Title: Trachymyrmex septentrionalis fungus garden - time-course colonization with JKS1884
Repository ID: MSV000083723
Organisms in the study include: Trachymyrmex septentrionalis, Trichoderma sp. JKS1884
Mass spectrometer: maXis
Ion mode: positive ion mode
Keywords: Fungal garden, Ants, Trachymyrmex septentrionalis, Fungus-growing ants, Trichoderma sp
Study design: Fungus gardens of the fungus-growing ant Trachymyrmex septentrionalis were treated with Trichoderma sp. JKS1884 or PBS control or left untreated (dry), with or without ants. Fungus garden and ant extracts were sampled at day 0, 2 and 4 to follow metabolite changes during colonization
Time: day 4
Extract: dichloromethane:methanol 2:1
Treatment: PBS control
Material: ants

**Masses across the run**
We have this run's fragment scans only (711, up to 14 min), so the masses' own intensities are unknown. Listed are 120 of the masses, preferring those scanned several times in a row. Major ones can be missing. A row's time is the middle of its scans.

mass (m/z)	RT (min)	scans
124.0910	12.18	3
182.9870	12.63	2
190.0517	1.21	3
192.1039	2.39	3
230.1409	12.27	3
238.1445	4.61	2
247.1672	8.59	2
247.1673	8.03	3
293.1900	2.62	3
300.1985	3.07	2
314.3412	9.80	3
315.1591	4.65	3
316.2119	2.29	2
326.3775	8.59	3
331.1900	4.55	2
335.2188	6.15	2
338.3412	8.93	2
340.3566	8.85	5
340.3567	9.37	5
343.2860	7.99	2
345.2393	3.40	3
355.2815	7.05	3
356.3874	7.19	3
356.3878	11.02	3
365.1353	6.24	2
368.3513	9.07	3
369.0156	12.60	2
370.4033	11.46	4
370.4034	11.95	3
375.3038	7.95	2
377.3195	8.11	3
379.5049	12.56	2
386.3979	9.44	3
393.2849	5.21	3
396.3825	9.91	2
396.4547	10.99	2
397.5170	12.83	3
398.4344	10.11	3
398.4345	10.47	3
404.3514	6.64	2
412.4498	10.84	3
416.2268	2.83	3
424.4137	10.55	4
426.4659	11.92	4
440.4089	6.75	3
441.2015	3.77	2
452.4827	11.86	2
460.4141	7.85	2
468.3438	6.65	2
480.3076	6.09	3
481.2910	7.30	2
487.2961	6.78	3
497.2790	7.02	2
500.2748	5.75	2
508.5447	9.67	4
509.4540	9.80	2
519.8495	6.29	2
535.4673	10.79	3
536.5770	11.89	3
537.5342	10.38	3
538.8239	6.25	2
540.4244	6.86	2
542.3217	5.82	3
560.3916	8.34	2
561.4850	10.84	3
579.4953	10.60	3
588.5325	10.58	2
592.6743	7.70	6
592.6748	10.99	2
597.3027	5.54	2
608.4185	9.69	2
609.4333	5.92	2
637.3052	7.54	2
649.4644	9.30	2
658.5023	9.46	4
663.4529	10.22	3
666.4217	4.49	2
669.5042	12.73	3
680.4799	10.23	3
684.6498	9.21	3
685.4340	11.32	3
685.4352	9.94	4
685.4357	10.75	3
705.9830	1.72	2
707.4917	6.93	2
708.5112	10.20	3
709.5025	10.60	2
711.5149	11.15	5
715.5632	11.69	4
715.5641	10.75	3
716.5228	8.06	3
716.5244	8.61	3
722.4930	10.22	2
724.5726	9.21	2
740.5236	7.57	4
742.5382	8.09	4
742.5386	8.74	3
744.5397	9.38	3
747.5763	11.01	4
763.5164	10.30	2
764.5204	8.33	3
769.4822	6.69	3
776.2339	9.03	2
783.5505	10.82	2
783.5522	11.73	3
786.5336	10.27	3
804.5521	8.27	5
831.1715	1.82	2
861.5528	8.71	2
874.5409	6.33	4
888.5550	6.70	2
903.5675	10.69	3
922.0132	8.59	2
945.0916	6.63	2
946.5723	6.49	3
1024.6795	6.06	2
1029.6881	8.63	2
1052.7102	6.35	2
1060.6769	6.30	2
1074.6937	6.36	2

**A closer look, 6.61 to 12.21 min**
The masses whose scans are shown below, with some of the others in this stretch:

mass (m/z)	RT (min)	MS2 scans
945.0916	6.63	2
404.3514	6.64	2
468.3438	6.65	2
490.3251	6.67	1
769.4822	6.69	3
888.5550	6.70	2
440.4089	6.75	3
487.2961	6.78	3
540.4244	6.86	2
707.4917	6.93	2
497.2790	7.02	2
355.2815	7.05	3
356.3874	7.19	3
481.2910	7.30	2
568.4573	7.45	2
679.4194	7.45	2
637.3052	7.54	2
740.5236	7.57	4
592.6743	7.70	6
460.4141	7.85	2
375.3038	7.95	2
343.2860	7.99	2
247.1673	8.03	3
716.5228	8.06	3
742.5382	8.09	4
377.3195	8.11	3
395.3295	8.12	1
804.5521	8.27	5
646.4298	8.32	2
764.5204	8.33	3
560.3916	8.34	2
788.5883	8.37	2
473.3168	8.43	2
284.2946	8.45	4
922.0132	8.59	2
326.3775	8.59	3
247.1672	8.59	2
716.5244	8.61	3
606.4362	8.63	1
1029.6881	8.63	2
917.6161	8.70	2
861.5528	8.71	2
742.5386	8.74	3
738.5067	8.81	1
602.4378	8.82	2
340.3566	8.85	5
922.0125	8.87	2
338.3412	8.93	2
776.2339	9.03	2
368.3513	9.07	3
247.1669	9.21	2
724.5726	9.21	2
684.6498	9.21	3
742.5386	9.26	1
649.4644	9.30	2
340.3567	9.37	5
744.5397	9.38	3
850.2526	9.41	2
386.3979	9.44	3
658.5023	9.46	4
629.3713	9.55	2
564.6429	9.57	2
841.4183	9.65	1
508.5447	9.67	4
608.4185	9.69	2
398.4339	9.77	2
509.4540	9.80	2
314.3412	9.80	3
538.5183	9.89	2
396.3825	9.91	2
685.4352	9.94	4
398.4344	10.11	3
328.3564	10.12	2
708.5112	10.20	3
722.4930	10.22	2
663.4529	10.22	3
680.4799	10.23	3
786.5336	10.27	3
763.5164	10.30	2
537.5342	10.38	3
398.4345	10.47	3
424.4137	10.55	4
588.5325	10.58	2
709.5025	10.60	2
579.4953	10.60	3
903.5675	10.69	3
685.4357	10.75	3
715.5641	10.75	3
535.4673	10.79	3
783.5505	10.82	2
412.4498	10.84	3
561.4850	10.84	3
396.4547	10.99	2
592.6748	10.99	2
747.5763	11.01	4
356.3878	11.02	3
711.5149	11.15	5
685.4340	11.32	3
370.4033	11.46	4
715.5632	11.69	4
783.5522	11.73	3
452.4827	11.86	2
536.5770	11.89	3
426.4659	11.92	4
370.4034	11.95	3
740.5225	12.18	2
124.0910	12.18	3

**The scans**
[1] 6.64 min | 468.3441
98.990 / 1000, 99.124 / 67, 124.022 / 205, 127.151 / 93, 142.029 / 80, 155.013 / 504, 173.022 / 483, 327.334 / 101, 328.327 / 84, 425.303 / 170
Composition C23H51NO6P+; not identified further.

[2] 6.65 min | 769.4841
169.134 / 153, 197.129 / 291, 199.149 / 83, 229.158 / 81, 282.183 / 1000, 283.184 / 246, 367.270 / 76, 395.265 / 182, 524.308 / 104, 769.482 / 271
Assigned product ions: 282.183 C14H24N3O3+, 199.149 C15H19+, 197.129 C10H17N2O2+, 169.134 C9H17N2O+. Tentative composition C36H65N8O10+. (p = 0.60)

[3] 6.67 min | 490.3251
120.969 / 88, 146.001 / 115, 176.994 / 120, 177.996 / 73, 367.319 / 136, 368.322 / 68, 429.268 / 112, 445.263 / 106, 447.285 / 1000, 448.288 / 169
Assigned ions: 447.285 C21H45NaO6P+, 367.319 C21H44NaO3+, 176.994 C3H7NaO5P+, 146.001 C4H5NO3P+. Likely the lipid LPE O-18:0 (C23H50NO6P, [M+Na]+). (p = 0.75)

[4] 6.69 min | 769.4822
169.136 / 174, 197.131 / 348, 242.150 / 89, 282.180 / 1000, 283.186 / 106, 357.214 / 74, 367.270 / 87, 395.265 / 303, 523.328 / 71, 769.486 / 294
Tentative composition C36H65N8O10+. (p = 0.60)

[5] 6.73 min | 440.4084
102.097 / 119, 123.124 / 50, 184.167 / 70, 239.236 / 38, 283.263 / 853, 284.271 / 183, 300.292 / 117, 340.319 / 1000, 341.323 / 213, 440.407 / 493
Composition C27H54NO3+; not identified further. A better scan would help confirm this.

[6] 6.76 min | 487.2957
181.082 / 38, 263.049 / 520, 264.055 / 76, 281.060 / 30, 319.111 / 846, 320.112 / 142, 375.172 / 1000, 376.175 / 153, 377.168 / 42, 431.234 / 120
Fragments: 375.172 C21H28O4P+, 319.111 C17H20O4P+. Tentatively CC(C)(C)c1cc2c(c(C(C)(C)C)c1)OP(=O)(O)Oc1c(cc(C(C)(C)C)cc1C(C)(C)C)C2 (C29H43O4P, [M+H]+). (p = 0.53). Class: Organic phosphoric acids and derivatives.
Candidates for C29H43O4P [M+H]+, with the chance of each: CC(C)(C)c1cc2c(c(C(C)(C)C)c1)OP(=O)(O)Oc1c(cc(C(C)(C)C)cc1C(C)(C)C)C2 (53%) | CC(C)(C)c1ccc2c(C(C)(C)C)c1Cc1c(C(C)(C)C)ccc(c1C(C)(C)C)OP(=O)(O)O2 (4%) | COP1(=O)Oc2c(cc(C(C)(C)C)cc2C(C)(C)C)-c2cc(C(C)(C)C)cc(C(C)(C)C)c2O1 (4%) | CC(C)(C)c1cc2c(c(C(C)(C)C)c1)Cc1c(cc(C(C)(C)C)cc1C(C)(C)C)OP(=O)(O)O2 (4%) | not listed (35%)

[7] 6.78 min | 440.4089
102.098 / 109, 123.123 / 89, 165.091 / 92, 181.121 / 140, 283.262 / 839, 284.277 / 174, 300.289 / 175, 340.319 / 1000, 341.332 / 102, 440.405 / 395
Tentative composition C27H54NO3+. A better scan would help confirm this.

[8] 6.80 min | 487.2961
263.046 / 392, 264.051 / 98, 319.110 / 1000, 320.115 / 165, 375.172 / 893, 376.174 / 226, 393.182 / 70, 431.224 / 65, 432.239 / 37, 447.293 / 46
Likely formula C29H43O4P ([M+H]+, ion C29H44O4P+). (p = 0.88). Class: Organic phosphoric acids and derivatives. A better scan would help confirm this.
Candidates for C29H43O4P [M+H]+, with the chance of each: CC(C)(C)c1cc2c(c(C(C)(C)C)c1)OP(=O)(O)Oc1c(cc(C(C)(C)C)cc1C(C)(C)C)C2 (43%) | CC(C)(C)c1ccc2c(C(C)(C)C)c1Cc1c(C(C)(C)C)ccc(c1C(C)(C)C)OP(=O)(O)O2 (3%) | COP1(=O)Oc2c(cc(C(C)(C)C)cc2C(C)(C)C)-c2cc(C(C)(C)C)cc(C(C)(C)C)c2O1 (3%) | CC(C)(C)c1cc2c(c(C(C)(C)C)c1)Cc1c(cc(C(C)(C)C)cc1C(C)(C)C)OP(=O)(O)O2 (3%) | not listed (48%)

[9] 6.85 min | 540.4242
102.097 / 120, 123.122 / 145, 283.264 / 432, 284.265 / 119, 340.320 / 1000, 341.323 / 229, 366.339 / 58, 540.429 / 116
Tentative composition C31H58NO6+. A better scan would help confirm this.

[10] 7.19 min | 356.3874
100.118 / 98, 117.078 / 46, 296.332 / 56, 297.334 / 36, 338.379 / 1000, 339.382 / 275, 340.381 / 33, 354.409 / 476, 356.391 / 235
Losses from the precursor: H2O to 338.379. Likely formula C23H49NO ([M+H]+, ion C23H50NO+). A better scan would help confirm this. (p = 0.92)

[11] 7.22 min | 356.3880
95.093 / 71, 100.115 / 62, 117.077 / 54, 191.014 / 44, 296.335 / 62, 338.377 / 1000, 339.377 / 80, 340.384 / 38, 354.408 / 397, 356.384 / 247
Composition C23H50NO+; not identified further. A better scan would help confirm this.

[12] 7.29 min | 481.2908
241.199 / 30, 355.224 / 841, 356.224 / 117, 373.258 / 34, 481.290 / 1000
Formula candidates: C25H41N2O7+ 0.10.

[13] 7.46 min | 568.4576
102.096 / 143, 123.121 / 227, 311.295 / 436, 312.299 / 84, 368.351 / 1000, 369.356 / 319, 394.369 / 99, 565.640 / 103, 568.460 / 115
Tentative composition C33H62NO6+. A better scan would help confirm this.

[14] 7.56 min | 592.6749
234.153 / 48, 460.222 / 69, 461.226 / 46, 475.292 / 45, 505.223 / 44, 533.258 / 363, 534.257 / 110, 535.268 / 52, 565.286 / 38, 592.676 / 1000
Composition C41H86N+; not identified further. A better scan would help confirm this.

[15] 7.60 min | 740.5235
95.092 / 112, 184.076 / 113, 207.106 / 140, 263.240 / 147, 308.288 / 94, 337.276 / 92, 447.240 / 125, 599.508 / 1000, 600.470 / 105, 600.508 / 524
Fragment formulas: 599.508 C39H67O4+, 337.276 C21H37O3+, 263.240 C18H31O+, 184.076 C12H10NO+. Composition C41H75NO8P+; not identified further. (p = 0.99) Class: Glycerophospholipids.

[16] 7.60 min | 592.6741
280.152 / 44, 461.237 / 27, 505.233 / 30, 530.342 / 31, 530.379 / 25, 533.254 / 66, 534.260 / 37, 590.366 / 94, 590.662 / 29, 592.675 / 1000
Composition C41H86N+; not identified further. A better scan would help confirm this.

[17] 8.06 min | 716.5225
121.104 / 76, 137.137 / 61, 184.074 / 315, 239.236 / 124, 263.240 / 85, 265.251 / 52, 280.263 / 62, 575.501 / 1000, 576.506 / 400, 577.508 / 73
Fragment formulas: 263.240 C18H31O+, 184.074 C5H15NO4P+. Composition C39H75NO8P+; not identified further. (p = 1.00)

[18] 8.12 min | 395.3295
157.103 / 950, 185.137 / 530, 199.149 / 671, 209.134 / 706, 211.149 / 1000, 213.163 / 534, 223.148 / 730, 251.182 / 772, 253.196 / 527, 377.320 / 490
Composition C28H43O+; not identified further. Another ion of the same compound would help confirm this. (p = 0.90)

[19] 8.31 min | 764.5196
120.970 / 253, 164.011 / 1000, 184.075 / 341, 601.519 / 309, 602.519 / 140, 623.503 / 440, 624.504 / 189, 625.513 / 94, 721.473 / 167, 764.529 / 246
Composition C41H76NNaO8P+; not identified further. (p = 0.98)

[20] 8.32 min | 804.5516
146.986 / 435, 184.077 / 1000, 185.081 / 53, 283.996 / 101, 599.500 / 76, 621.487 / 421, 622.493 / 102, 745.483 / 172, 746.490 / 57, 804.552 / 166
Fragments: 745.483 C41H71NaO8P+, 184.077 C12H10NO+. Composition C44H80NNaO8P+; not identified further. (p = 0.98) Class: Glycerophospholipids.

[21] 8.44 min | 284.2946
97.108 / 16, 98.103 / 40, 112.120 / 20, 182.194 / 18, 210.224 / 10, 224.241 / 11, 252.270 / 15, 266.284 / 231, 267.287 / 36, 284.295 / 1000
Assigned product ions: 266.284 C18H36N+, 252.270 C17H34N+, 210.224 C14H28N+. Likely formula C18H37NO ([M+H]+, ion C18H38NO+). (p = 0.95).
Candidates for C18H37NO [M+H]+, with the chance of each: N-octadecylidenehydroxylamine, CCCCCCCCCCCCCCCCCC=NO (32%) | N-octadecan-2-ylidenehydroxylamine, CCCCCCCCCCCCCCCCC(C)=NO (13%) | not listed (55%)

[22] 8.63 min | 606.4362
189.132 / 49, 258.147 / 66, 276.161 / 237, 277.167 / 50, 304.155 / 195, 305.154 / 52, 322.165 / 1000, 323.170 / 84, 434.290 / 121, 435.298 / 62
Formula candidates: C35H60NO7+ 0.41.

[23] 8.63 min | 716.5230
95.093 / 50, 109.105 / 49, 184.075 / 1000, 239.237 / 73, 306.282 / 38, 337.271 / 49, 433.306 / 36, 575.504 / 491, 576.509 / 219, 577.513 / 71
Fragments: 575.504 C37H67O4+, 184.075 C5H15NO4P+. Composition C39H75NO8P+; not identified further. (p = 1.00)

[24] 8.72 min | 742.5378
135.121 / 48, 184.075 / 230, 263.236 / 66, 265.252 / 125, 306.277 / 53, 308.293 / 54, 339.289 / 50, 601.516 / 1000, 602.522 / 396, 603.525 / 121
Composition C41H77NO8P+; not identified further. (p = 0.94) Class: Glycerophospholipids. A better scan would help confirm this.

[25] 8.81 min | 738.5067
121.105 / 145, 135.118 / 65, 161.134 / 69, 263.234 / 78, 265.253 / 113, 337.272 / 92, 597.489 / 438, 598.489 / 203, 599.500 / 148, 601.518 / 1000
Assigned ions: 598.489 C38H64NO4+, 265.253 C18H33O+. Composition C41H73NO8P+; not identified further. (p = 0.99)

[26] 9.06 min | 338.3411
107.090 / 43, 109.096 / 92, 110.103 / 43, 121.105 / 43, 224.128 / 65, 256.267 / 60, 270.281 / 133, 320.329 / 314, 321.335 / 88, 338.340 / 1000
Losses from the precursor: C5H8 to 270.281.

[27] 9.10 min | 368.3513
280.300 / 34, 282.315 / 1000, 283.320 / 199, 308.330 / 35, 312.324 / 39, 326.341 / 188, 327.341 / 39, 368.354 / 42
Assigned product ions: 326.341 C21H44NO+, 282.315 C19H40N+. Composition C23H46NO2+; not identified further. (p = 0.99)

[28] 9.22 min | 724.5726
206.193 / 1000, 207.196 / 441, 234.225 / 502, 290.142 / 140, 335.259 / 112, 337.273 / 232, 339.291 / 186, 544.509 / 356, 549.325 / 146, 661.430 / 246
Fragments: 339.291 C21H39O3+, 337.273 C21H37O3+, 290.142 C16H20NO4+, 206.193 C14H24N+. Tentative composition C42H78NO8+. (p = 0.74)

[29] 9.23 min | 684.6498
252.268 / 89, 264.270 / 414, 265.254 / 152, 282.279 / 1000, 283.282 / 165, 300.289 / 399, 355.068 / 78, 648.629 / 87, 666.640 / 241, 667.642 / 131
Tentatively the lipid Cer 42:0;O4 (C42H85NO5, [M+H]+). (p = 0.52)

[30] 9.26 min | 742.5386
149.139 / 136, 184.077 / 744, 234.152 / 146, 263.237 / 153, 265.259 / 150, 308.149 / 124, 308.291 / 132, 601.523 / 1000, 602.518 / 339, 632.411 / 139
Composition C41H77NO8P+; not identified further. (p = 1.00) Class: Glycerophospholipids.

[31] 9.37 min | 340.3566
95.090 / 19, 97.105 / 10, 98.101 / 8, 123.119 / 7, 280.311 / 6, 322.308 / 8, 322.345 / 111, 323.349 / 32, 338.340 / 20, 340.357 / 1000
Tentative composition C22H46NO+. A better scan would help confirm this.

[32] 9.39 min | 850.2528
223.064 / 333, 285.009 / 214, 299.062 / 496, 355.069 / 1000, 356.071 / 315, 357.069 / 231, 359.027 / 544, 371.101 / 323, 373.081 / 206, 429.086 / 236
Reads as siloxane background ion. (p = 0.95)

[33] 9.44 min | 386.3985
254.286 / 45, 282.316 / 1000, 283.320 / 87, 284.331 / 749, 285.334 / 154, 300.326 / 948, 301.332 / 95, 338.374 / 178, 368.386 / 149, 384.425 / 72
Assigned product ions: 300.326 C19H42NO+, 284.331 C19H42N+, 282.316 C19H40N+, 254.286 C17H36N+. Likely formula C24H51NO2 ([M+H]+, ion C24H52NO2+). (p = 0.71)

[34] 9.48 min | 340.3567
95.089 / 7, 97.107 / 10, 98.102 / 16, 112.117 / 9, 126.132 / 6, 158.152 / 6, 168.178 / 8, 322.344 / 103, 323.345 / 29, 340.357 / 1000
Composition C22H46NO+; not identified further. A better scan would help confirm this.

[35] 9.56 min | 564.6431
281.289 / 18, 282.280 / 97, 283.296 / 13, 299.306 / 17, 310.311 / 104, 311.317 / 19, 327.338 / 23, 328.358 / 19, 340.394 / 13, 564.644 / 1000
Tentative composition C39H82N+.

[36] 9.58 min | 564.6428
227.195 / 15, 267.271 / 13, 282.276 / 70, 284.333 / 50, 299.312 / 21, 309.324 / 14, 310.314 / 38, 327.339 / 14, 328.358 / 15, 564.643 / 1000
Tentative composition C39H82N+.

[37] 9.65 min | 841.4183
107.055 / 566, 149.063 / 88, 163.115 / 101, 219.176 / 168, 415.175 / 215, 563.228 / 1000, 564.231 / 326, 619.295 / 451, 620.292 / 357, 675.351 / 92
Assigned product ions: 619.295 C36H43O9+, 563.228 C32H35O9+, 415.175 C23H27O7+, 219.176 C15H23O+. Tentatively CC(C)(C)c1cc(CCC(=O)OCC(COC(=O)CCc2ccc(O)cc2)(COC(=O)CCc2ccc(O)cc2)COC(=O)CCc2ccc(O)cc2)cc(C(C)(C)C)c1O (C49H60O12, [M+H]+). (p = 0.63). Class: Carboxylic acids and derivatives.
Candidates for C49H60O12 [M+H]+, with the chance of each: CC(C)(C)c1cc(CCC(=O)OCC(COC(=O)CCc2ccc(O)cc2)(COC(=O)CCc2ccc(O)cc2)COC(=O)CCc2ccc(O)cc2)cc(C(C)(C)C)c1O (63%) | not listed (37%)

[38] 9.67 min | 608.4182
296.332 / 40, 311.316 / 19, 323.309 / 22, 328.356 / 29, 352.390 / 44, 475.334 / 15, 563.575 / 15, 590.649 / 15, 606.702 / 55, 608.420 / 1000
Tentative composition C36H60NNaO3P+. Another ion of the same compound would help confirm this.

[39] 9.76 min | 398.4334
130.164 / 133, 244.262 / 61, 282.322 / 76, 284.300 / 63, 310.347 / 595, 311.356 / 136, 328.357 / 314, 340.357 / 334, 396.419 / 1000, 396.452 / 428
Tentative composition C26H56NO+. A better scan would help confirm this.

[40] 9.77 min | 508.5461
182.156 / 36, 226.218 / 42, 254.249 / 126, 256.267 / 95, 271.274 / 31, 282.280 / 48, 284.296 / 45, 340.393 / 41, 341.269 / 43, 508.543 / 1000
No annotation.

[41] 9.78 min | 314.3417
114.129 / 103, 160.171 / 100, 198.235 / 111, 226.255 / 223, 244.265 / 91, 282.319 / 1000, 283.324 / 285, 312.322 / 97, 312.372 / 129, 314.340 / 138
Losses from the precursor: CH4O to 282.319. Fragments: 282.319 C19H40N+, 226.255 C15H32N+, 114.129 C7H16N+. Likely formula C20H43NO ([M+H]+, ion C20H44NO+). (p = 0.86)

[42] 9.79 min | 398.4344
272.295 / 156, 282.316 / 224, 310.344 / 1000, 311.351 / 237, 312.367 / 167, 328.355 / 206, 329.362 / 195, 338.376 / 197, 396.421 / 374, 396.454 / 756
Peaks explained: 282.316 C19H40N+, 272.295 C17H38NO+. Tentative composition C26H56NO+.

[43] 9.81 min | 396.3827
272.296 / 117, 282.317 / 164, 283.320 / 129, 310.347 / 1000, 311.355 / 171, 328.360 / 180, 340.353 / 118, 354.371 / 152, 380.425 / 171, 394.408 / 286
Tentative composition C25H50NO2+. A better scan would help confirm this. (p = 0.88)

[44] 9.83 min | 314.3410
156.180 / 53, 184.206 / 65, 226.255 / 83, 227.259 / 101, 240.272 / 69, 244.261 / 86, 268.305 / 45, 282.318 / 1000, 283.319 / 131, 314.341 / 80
Losses from the precursor: CH4O to 282.318. Tentative composition C20H44NO+. A better scan would help confirm this. (p = 0.79)

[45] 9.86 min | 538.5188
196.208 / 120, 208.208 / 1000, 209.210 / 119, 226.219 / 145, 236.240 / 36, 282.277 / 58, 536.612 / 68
Assigned product ions: 226.219 C14H28NO+, 208.208 C14H26N+, 196.208 C13H26N+. Tentatively the lipid Cer 34:1;O2 (C34H67NO3, [M+H]+). (p = 0.69)

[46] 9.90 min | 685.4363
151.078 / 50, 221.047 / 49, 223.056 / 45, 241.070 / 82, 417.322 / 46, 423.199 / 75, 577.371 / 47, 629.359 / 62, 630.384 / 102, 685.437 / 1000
Composition C42H63NaO4P+; not identified further. Another ion of the same compound would help confirm this.

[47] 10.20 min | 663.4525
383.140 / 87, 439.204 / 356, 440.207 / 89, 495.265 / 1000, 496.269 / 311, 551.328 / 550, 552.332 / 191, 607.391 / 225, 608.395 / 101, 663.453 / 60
Peaks explained: 607.391 C38H56O4P+, 551.328 C34H48O4P+, 439.204 C26H32O4P+. [M+H]+, C42H63O4P, CC(C)(C)c1ccc(OP(=O)(Oc2ccc(C(C)(C)C)cc2C(C)(C)C)Oc2ccc(C(C)(C)C)cc2C(C)(C)C)c(C(C)(C)C)c1, Tris(2,4-di-tert-butylphenyl)phosphate [level 2]

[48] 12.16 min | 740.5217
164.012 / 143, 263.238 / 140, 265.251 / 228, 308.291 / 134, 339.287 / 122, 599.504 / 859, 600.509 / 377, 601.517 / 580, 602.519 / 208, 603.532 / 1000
Fragments: 599.504 C39H67O4+, 263.238 C18H31O+, 164.012 C4H7NO4P+. [M+H]+ of PE 36:4, C41H74NO8P (rule-based lipid annotation). Only the total of carbons and double bonds is known.

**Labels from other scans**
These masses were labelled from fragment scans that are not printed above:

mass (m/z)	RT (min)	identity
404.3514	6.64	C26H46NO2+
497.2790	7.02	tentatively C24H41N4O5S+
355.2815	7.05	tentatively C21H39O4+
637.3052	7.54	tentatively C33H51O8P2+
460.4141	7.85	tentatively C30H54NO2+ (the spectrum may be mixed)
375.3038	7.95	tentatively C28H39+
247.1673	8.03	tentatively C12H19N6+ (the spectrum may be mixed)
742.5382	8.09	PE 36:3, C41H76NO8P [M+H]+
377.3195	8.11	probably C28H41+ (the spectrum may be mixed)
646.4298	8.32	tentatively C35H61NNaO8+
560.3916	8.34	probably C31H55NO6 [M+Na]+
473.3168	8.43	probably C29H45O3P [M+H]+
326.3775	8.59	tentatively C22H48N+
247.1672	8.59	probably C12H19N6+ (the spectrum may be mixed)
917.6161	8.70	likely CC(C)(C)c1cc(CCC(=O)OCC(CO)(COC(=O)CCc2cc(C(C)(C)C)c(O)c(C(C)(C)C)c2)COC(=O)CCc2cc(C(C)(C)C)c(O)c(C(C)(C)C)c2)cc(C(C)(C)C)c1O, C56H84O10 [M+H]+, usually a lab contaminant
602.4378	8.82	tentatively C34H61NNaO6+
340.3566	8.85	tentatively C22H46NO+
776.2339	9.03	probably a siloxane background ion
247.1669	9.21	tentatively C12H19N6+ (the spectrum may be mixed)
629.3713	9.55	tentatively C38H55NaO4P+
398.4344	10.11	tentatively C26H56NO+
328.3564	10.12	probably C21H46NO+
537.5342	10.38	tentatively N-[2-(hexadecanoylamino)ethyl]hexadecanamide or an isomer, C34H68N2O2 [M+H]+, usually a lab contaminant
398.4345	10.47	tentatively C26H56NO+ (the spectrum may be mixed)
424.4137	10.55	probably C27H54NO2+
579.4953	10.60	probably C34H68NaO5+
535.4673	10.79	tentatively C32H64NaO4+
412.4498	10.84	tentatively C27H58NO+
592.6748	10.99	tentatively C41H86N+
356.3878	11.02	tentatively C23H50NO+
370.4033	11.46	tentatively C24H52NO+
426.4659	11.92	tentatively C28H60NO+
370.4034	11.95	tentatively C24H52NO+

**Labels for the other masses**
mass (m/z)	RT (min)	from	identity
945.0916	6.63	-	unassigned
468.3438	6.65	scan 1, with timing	probably [M+H]+ of the molecule that gives 490.3251 (likely LPE O-18:0)
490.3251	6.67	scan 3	likely LPE O-18:0, C23H50NO6P [M+Na]+
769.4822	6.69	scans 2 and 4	tentatively C36H65N8O10+
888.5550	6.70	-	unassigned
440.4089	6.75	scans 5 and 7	probably C27H54NO3+
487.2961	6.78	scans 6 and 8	tentatively CC(C)(C)c1cc2c(c(C(C)(C)C)c1)OP(=O)(O)Oc1c(cc(C(C)(C)C)cc1C(C)(C)C)C2, C29H43O4P [M+H]+, usually a lab contaminant
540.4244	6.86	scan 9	tentatively C31H58NO6+
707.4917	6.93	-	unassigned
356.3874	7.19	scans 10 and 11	probably C23H49NO [M+H]+
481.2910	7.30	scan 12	unassigned
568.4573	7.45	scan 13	tentatively C33H62NO6+
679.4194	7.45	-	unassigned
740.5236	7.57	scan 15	C41H75NO8P+
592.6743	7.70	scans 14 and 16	probably C41H86N+
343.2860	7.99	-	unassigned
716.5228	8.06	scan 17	C39H75NO8P+
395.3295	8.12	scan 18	probably C28H43O+
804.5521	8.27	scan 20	C44H80NNaO8P+
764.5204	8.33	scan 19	C41H76NNaO8P+
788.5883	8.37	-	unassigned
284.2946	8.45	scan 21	probably C18H37NO [M+H]+
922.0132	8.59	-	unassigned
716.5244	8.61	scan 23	C39H75NO8P+
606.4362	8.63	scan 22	unassigned
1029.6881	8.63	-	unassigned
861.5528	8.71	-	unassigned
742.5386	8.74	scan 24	probably C41H77NO8P+
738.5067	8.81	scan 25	C41H73NO8P+
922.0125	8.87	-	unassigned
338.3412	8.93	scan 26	unassigned
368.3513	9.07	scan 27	C23H46NO2+
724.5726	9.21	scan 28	tentatively C42H78NO8+
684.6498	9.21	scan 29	tentatively Cer 42:0;O4, C42H85NO5 [M+H]+
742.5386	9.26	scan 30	C41H77NO8P+
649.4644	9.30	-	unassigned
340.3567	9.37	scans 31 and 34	tentatively C22H46NO+
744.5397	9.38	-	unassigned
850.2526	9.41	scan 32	probably a siloxane background ion
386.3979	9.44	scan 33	probably C24H51NO2 [M+H]+
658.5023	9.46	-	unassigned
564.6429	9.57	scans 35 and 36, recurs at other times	tentatively C39H82N+ (perhaps background, or a peak's tail)
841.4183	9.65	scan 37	tentatively CC(C)(C)c1cc(CCC(=O)OCC(COC(=O)CCc2ccc(O)cc2)(COC(=O)CCc2ccc(O)cc2)COC(=O)CCc2ccc(O)cc2)cc(C(C)(C)C)c1O, C49H60O12 [M+H]+, usually a lab contaminant
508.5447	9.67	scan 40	unassigned
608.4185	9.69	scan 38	tentatively C36H60NNaO3P+
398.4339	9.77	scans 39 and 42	tentatively C26H56NO+
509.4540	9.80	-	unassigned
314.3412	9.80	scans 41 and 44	probably C20H43NO [M+H]+
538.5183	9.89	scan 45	tentatively Cer 34:1;O2, C34H67NO3 [M+H]+
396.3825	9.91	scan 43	tentatively C25H50NO2+
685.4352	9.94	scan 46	probably C42H63NaO4P+
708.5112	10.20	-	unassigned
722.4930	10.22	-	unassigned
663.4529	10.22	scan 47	putatively Tris(2,4-di-tert-butylphenyl)phosphate, C42H63O4P [M+H]+, usually a lab contaminant
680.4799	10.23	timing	probably [M+NH4]+ of the molecule that gives 663.4529 (putatively Tris(2,4-di-tert-butylphenyl)phosphate), usually a lab contaminant
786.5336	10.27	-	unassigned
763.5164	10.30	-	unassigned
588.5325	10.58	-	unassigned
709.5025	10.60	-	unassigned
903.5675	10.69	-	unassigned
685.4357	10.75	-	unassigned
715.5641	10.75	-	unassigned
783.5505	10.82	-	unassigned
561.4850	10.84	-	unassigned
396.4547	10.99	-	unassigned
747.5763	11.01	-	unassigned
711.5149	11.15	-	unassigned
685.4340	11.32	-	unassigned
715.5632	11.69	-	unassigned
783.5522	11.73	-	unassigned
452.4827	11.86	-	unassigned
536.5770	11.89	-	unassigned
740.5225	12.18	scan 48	PE 36:4, C41H74NO8P [M+H]+
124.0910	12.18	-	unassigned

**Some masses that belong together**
- At 6.67 min, 2 masses probably come from one molecule, likely LPE O-18:0 (C23H50NO6P): 490.3251 [M+Na]+ and 468.3438 [M+H]+.
- At 10.22 min, 2 masses probably come from one molecule, putatively Tris(2,4-di-tert-butylphenyl)phosphate (C42H63O4P), usually a lab contaminant: 663.4529 [M+H]+ and 680.4799 [M+NH4]+.